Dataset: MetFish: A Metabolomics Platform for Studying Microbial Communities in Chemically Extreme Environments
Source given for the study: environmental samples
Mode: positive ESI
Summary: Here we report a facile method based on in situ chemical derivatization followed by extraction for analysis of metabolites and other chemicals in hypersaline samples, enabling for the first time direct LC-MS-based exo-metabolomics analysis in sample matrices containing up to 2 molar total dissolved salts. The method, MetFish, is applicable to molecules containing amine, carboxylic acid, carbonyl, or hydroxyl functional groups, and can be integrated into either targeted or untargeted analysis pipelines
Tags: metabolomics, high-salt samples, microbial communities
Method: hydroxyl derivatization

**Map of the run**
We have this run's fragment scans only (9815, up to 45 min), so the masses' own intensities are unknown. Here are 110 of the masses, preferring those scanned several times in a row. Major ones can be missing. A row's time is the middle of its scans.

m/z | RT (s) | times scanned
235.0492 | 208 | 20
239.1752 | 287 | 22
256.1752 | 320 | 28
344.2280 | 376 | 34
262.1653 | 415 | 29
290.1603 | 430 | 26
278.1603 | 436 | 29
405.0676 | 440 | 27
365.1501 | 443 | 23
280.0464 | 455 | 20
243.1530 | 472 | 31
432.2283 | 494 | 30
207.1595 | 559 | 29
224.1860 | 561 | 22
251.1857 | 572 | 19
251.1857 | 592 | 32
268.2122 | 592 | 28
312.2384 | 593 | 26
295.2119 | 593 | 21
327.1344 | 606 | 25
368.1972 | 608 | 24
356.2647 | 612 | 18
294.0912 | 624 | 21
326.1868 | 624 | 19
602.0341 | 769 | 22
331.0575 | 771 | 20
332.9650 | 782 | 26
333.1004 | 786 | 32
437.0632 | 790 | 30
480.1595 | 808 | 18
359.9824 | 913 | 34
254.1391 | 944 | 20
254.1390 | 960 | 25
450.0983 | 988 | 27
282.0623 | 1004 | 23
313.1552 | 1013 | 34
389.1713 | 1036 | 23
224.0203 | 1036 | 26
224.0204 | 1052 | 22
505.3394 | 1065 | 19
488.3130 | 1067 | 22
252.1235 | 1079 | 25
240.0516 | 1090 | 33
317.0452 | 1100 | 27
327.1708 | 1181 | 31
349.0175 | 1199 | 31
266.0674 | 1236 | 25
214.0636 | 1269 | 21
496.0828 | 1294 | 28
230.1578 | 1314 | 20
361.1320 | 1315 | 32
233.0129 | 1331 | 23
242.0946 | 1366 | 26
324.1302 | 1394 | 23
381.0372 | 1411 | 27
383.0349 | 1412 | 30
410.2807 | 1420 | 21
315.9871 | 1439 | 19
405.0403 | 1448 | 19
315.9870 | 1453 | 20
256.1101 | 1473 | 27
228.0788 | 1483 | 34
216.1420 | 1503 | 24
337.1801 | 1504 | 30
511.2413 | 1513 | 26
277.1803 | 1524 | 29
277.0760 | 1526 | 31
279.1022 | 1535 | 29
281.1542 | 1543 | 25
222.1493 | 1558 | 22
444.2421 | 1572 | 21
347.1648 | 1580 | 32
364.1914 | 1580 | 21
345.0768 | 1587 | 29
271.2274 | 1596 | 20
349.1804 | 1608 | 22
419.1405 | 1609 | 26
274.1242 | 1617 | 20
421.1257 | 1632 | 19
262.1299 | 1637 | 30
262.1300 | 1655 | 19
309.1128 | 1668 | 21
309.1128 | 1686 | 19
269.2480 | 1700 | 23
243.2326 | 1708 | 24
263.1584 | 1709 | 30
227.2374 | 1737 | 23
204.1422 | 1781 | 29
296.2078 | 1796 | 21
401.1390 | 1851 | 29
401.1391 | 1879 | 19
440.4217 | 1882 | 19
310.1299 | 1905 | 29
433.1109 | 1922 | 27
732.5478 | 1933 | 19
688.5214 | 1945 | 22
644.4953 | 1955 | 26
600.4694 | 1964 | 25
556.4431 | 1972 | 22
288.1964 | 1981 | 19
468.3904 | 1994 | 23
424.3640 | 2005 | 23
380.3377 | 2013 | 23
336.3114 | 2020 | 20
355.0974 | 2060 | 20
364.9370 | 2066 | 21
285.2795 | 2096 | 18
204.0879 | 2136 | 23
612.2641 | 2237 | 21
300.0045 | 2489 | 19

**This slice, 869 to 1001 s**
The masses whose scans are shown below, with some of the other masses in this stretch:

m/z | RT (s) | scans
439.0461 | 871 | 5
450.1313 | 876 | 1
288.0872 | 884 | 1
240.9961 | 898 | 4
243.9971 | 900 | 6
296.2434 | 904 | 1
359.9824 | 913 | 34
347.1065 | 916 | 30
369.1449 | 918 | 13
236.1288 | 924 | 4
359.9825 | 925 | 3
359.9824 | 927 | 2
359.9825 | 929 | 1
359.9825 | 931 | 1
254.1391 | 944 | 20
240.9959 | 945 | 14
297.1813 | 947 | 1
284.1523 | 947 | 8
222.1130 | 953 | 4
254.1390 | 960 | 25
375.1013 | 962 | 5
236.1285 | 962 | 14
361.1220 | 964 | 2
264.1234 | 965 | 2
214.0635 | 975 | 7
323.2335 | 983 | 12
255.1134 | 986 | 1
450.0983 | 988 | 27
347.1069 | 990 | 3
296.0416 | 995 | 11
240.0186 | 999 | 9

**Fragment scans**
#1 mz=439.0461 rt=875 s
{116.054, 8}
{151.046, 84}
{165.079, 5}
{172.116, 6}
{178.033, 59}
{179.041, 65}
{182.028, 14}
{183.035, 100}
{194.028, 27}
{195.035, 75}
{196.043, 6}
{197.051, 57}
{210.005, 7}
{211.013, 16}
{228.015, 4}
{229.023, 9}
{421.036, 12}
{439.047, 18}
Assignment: Formula candidates: C17H15N2O10S+, score 0.10. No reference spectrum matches.

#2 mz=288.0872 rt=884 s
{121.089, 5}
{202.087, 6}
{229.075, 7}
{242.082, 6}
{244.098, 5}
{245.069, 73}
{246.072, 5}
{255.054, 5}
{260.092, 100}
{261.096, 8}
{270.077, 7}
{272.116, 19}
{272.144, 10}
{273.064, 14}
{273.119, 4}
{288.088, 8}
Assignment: The ion is C15H14NO5+. Another ion of the same compound would help confirm this.
Fragment ions: m/z 288.088 C15H14NO5+ precursor | m/z 273.064 C14H11NO5+• | m/z 270.077 C15H12NO4+ (loss of H2O) | m/z 260.092 C14H14NO4+ (loss of CO) | m/z 245.069 C13H11NO4+• | m/z 244.098 C14H14NO3+ (loss of CO2) | m/z 202.087 C12H12NO2+ (loss of C3H2O3)

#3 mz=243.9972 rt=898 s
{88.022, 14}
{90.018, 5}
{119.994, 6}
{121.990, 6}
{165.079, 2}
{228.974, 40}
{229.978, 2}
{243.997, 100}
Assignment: Ion C9H11BrNO2+, likely [M+H]+ of C9H10BrNO2; structure open. Likely class: Benzene and substituted derivatives.
Ranked candidates for C9H10BrNO2 [M+H]+: 3-bromo-5-(dimethylamino)benzoic acid, CN(C)c1cc(Br)cc(C(=O)O)c1: 0.07 | 3-bromo-4-(dimethylamino)benzoic acid, CN(C)c1ccc(C(=O)O)cc1Br: 0.05 | 2-bromo-5-(dimethylamino)benzoic acid, CN(C)c1ccc(Br)c(C(=O)O)c1: 0.05 | other: 0.83
Fragment ions: m/z 243.997 C9H11BrNO2+ precursor | m/z 228.974 C8H8BrNO2+•

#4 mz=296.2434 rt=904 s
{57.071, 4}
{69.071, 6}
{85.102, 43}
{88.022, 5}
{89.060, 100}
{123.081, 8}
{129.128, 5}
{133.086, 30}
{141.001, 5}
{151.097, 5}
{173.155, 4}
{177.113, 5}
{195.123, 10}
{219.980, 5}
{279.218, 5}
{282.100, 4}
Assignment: Ion C14H34NO5+, likely [M+NH4]+ of C14H30O5; structure open. Likely class: Organooxygen compounds.
Ranked candidates for C14H30O5 [M+NH4]+: 2-[2-[2-[2-(4-methylpentoxy)ethoxy]ethoxy]ethoxy]ethanol, CC(C)CCCOCCOCCOCCOCCO: 0.12 | 2-[2-[2-[2-(3-methylpentoxy)ethoxy]ethoxy]ethoxy]ethanol, CCC(C)CCOCCOCCOCCOCCO: 0.05 | 2-[2-[2-(2-hexoxyethoxy)ethoxy]ethoxy]ethanol, CCCCCCOCCOCCOCCOCCO (in silico): 0.04 | other: 0.79
Fragment ions: m/z 279.218 C14H31O5+ (loss of NH3) | m/z 195.123 C8H19O5+ | m/z 151.097 C6H15O4+ | m/z 133.086 C6H13O3+ | m/z 129.128 C8H17O+ | m/z 123.081 C8H11O+ | m/z 89.060 C4H9O2+ | m/z 85.102 C6H13+ | m/z 69.071 C5H9+ | m/z 57.071 C4H9+

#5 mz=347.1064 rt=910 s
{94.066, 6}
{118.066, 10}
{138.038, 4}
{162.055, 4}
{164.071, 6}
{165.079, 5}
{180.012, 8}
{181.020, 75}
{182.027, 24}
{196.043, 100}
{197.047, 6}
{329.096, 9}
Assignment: Ion C17H19N2O4S+, likely [M+H]+ of C17H18N2O4S; structure open.
Fragment ions: m/z 196.043 C9H10NO2S+ | m/z 182.027 C8H8NO2S+ | m/z 181.020 C8H7NO2S+• | m/z 180.012 C8H6NO2S+ | m/z 164.071 C9H10NO2+ | m/z 162.055 C9H8NO2+ | m/z 138.038 C7H8NS+ | m/z 118.066 C8H8N+ | m/z 94.066 C6H8N+

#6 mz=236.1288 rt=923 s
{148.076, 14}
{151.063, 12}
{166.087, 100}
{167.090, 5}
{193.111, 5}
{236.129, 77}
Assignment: Ion C13H18NO3+, likely [M+H]+ of C13H17NO3; structure open.
Ranked candidates for C13H17NO3 [M+H]+: CN(C)c1ccc(C(=O)OCC=CCO)cc1 (in silico): 0.09 | CC(=O)C(C)OC(=O)c1ccc(N(C)C)cc1 (in silico): 0.03 | other: 0.88
Fragment ions: m/z 236.129 C13H18NO3+ precursor | m/z 166.087 C9H12NO2+ (loss of C4H6O) | m/z 151.063 C8H9NO2+• | m/z 148.076 C9H10NO+ (loss of C4H8O2)

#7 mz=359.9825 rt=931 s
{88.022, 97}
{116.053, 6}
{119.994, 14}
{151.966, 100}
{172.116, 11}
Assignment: Formula candidates: C7H15KNO9S2+, score 0.33. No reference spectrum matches.

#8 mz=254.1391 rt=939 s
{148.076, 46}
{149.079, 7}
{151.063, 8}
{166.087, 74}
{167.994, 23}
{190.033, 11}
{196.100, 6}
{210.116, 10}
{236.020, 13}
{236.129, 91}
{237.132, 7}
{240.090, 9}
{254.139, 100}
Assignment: Ion C13H20NO4+, likely [M+H]+ of C13H19NO4; structure open. Likely class: Benzene and substituted derivatives.
Fragment ions: m/z 254.139 C13H20NO4+ precursor | m/z 236.129 C13H18NO3+ (loss of H2O) | m/z 166.087 C9H12NO2+ (loss of C4H8O2) | m/z 148.076 C9H10NO+

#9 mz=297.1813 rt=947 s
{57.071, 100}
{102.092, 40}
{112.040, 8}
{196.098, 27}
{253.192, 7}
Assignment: The ion is C15H25N2O4+.
Fragment ions: m/z 196.098 C10H14NO3+ | m/z 112.040 C5H6NO2+ | m/z 102.092 C5H12NO+ | m/z 57.071 C4H9+

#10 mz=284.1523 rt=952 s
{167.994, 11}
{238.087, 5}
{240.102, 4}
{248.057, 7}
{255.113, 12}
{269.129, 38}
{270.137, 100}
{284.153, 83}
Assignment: No formula scored well. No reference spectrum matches.

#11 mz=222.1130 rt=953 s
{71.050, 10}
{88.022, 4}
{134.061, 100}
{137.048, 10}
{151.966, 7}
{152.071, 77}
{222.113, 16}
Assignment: Ion C12H16NO3+, likely [M+H]+ of C12H15NO3; structure open. Likely class: Benzene and substituted derivatives.
Ranked candidates for C12H15NO3 [M+H]+: CNc1ccc(C(=O)OCC=CCO)cc1 (in silico): 0.09 | oxolan-3-yl 4-(methylamino)benzoate, CNc1ccc(C(=O)OC2CCOC2)cc1: 0.05 | other: 0.86
Fragment ions: m/z 222.113 C12H16NO3+ precursor | m/z 152.071 C8H10NO2+ (loss of C4H6O) | m/z 134.061 C8H8NO+ (loss of C4H8O2) | m/z 71.050 C4H7O+

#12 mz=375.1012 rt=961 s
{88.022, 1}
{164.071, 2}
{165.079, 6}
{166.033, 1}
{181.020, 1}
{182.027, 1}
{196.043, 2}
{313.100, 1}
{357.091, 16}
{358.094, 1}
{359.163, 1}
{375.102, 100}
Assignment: Losses from the precursor: H2O to 357.091. Formula candidates: C18H19N2O5S+, score 0.70. The first would be C18H18N2O5S as [M+H]+. If C18H19N2O5S+: peaks explained: 357.091 C18H17N2O4S+, 196.043 C9H10NO2S+, 182.027 C8H8NO2S+, 166.033 C8H8NOS+, 164.071 C9H10NO2+, 88.022 C3H6NS+. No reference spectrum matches.

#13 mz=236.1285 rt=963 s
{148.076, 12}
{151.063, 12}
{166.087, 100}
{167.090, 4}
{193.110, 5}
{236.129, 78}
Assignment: The ion is C13H18NO3+.
Fragment ions: m/z 236.129 C13H18NO3+ precursor | m/z 166.087 C9H12NO2+ (loss of C4H6O) | m/z 151.063 C8H9NO2+• | m/z 148.076 C9H10NO+ (loss of C4H8O2)

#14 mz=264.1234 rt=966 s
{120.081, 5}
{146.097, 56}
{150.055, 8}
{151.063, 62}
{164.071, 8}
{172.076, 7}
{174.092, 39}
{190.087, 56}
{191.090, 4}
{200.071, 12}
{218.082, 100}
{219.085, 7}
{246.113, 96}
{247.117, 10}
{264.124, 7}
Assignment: Ion C14H18NO4+, likely [M+H]+ of C14H17NO4; structure open. Likely class: Benzene and substituted derivatives.
Fragment ions: m/z 264.124 C14H18NO4+ precursor | m/z 246.113 C14H16NO3+ (loss of H2O) | m/z 218.082 C12H12NO3+ (loss of C2H6O) | m/z 200.071 C12H10NO2+ | m/z 190.087 C11H12NO2+ (loss of C3H6O2) | m/z 174.092 C11H12NO+ (loss of C3H6O3) | m/z 172.076 C11H10NO+ (loss of C3H8O3) | m/z 164.071 C9H10NO2+ | m/z 151.063 C8H9NO2+• | m/z 150.055 C8H8NO2+ | m/z 146.097 C10H12N+ | m/z 120.081 C8H10N+

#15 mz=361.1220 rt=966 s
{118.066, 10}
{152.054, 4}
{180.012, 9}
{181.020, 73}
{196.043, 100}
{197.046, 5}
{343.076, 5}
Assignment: Ion C18H21N2O4S+, likely [M+H]+ of C18H20N2O4S; structure open.
Ranked candidates for C18H20N2O4S [M+H]+: CN(C)c1ccc(C(=O)O)cc1Sc1cc(C(=O)O)ccc1N(C)C (in silico): 0.06 | CN(C)c1cc(C(=O)O)ccc1Sc1ccc(C(=O)O)cc1N(C)C (in silico): 0.04 | other: 0.90
Fragment ions: m/z 196.043 C9H10NO2S+ | m/z 181.020 C8H7NO2S+• | m/z 180.012 C8H6NO2S+ | m/z 152.054 C8H10NS+ | m/z 118.066 C8H8N+

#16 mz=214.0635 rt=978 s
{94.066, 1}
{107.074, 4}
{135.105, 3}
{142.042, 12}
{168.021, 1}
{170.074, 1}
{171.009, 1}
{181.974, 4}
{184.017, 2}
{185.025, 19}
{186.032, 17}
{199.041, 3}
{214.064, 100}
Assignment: Ion C10H13ClNO2+, likely [M+H]+ of C10H12ClNO2; structure open. Likely class: Benzene and substituted derivatives.
Ranked candidates for C10H12ClNO2 [M+H]+: 2-chloro-4-[ethyl(methyl)amino]benzoic acid, CCN(C)c1ccc(C(=O)O)c(Cl)c1: 0.09 | 3-chloro-4-[ethyl(methyl)amino]benzoic acid, CCN(C)c1ccc(C(=O)O)cc1Cl: 0.04 | other: 0.87
Fragment ions: m/z 214.064 C10H13ClNO2+ precursor | m/z 199.041 C9H10ClNO2+• | m/z 186.032 C8H9ClNO2+ (loss of C2H4) | m/z 185.025 C8H8ClNO2+• | m/z 184.017 C8H7ClNO2+ (loss of C2H6) | m/z 170.074 C9H13ClN+ (loss of CO2) | m/z 168.021 C8H7ClNO+ (loss of C2H6O) | m/z 142.042 C7H9ClN+ (loss of C3H4O2) | m/z 135.105 C9H13N+• | m/z 107.074 C7H9N+• | m/z 94.066 C6H8N+

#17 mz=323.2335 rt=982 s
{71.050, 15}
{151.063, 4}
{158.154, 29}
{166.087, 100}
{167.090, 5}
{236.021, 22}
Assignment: Formula candidates: C18H31N2O3+, score 0.87. The first would be C18H30N2O3 as [M+H]+. If C18H31N2O3+: fragments: 166.087 C9H12NO2+, 158.154 C9H20NO+, 71.050 C4H7O+. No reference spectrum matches.

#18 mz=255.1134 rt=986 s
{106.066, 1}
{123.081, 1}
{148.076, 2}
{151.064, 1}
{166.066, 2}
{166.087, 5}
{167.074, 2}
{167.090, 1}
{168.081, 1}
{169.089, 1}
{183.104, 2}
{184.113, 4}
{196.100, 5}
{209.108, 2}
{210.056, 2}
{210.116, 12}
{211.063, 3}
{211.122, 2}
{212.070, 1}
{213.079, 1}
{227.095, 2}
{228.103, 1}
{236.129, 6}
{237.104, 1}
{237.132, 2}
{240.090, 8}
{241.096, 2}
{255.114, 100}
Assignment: Ion formula probably C15H15N2O2+.
Fragment ions: m/z 255.114 C15H15N2O2+ precursor | m/z 240.090 C14H12N2O2+• | m/z 237.104 C15H13N2O+ (loss of H2O) | m/z 228.103 C14H14NO2+ (loss of HCN) | m/z 227.095 C14H13NO2+• | m/z 211.063 C13H9NO2+• | m/z 210.116 C14H14N2+• | m/z 210.056 C13H8NO2+ (loss of C2H7N) | m/z 209.108 C14H13N2+ (loss of CH2O2) | m/z 196.100 C13H12N2+• | m/z 184.113 C13H14N+ (loss of C2HNO2) | m/z 168.081 C12H10N+ (loss of C3H5NO2) | m/z 167.074 C12H9N+• | m/z 166.087 C9H12NO2+ (loss of C6H3N) | m/z 166.066 C12H8N+ (loss of C3H7NO2) | m/z 148.076 C9H10NO+ | m/z 123.081 C8H11O+ | m/z 106.066 C7H8N+

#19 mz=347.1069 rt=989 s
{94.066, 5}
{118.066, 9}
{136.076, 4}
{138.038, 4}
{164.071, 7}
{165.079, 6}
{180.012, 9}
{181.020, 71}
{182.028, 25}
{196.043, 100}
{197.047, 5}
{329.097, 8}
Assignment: Ion C17H19N2O4S+, likely [M+H]+ of C17H18N2O4S; structure open.
Fragment ions: m/z 329.097 C17H17N2O3S+ (loss of H2O) | m/z 196.043 C9H10NO2S+ | m/z 182.028 C8H8NO2S+ | m/z 181.020 C8H7NO2S+• | m/z 180.012 C8H6NO2S+ | m/z 164.071 C9H10NO2+ | m/z 138.038 C7H8NS+ | m/z 136.076 C8H10NO+ | m/z 118.066 C8H8N+ | m/z 94.066 C6H8N+

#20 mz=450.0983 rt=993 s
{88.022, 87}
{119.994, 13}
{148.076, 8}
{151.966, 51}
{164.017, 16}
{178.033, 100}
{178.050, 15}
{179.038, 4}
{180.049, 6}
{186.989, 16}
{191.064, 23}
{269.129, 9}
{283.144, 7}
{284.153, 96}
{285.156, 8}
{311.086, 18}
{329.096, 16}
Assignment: Ion formula probably C20H24N3O3S3+.
Fragment ions: m/z 311.086 C17H15N2O2S+ | m/z 191.064 C10H11N2S+ | m/z 186.989 C7H7O2S2+ | m/z 180.049 C9H10NOS+ | m/z 178.050 C9H8NO3+ | m/z 178.033 C9H8NOS+ | m/z 164.017 C8H6NOS+ | m/z 148.076 C9H10NO+ | m/z 119.994 C3H6NS2+ | m/z 88.022 C3H6NS+

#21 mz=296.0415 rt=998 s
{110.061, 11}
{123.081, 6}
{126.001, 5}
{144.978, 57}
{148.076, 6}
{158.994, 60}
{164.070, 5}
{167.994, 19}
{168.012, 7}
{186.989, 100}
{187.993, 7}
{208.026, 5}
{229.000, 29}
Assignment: Ion C13H14NO3S2+, likely [M+H]+ of C13H13NO3S2; structure open.
Fragment ions: m/z 229.000 C9H9O3S2+ (loss of C4H5N) | m/z 208.026 C10H10NS2+ (loss of C3H4O3) | m/z 186.989 C7H7O2S2+ | m/z 168.012 C7H6NO2S+ | m/z 167.994 C7H6NS2+ | m/z 158.994 C6H7OS2+ | m/z 148.076 C9H10NO+ | m/z 144.978 C5H5OS2+ | m/z 126.001 C5H4NOS+ | m/z 123.081 C8H11O+ | m/z 110.061 C6H8NO+

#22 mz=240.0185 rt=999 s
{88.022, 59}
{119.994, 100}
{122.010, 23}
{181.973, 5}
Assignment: Ion C7H14NO2S3+, likely [M+H]+ of C7H13NO2S3; structure open.
Ranked candidates for C7H13NO2S3 [M+H]+: CCOC(=O)CSSC(=S)N(C)C (in silico): 0.05 | CN(C)C(=S)SSC(C)(C)C(=O)O (in silico): 0.03 | CCC(SSC(=S)N(C)C)C(=O)O (in silico): 0.03 | other: 0.89
Fragment ions: m/z 122.010 C3H8NS2+ | m/z 119.994 C3H6NS2+ | m/z 88.022 C3H6NS+

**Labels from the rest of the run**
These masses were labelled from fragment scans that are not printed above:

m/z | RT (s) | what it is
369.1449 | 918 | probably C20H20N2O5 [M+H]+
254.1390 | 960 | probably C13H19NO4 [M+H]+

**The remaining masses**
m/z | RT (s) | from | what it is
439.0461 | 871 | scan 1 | unassigned
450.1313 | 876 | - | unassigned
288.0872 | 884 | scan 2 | probably C15H14NO5+
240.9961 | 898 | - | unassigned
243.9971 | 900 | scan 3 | probably C9H10BrNO2 [M+H]+
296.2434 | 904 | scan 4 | probably C14H30O5 [M+NH4]+
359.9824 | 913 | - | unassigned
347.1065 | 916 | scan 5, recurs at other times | probably C17H18N2O4S [M+H]+ (perhaps background, or a peak's tail)
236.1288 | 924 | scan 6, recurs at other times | probably C13H17NO3 [M+H]+ (perhaps background, or a peak's tail)
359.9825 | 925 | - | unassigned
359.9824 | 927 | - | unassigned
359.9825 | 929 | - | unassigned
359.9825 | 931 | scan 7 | unassigned
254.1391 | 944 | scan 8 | probably C13H19NO4 [M+H]+
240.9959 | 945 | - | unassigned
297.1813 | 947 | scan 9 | C15H25N2O4+
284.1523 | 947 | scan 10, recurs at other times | unassigned (perhaps background, or a peak's tail)
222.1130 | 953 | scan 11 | probably C12H15NO3 [M+H]+
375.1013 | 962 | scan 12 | unassigned
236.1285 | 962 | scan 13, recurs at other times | C13H18NO3+ (perhaps background, or a peak's tail)
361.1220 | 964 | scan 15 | probably C18H20N2O4S [M+H]+
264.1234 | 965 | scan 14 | probably C14H17NO4 [M+H]+
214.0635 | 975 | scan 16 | probably C10H12ClNO2 [M+H]+
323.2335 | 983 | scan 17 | unassigned
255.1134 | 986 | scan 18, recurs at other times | tentatively C15H15N2O2+ (perhaps background, or a peak's tail)
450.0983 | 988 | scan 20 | tentatively C20H24N3O3S3+
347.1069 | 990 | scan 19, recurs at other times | probably C17H18N2O4S [M+H]+ (perhaps background, or a peak's tail)
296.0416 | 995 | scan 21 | probably C13H13NO3S2 [M+H]+
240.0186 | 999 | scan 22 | probably C7H13NO2S3 [M+H]+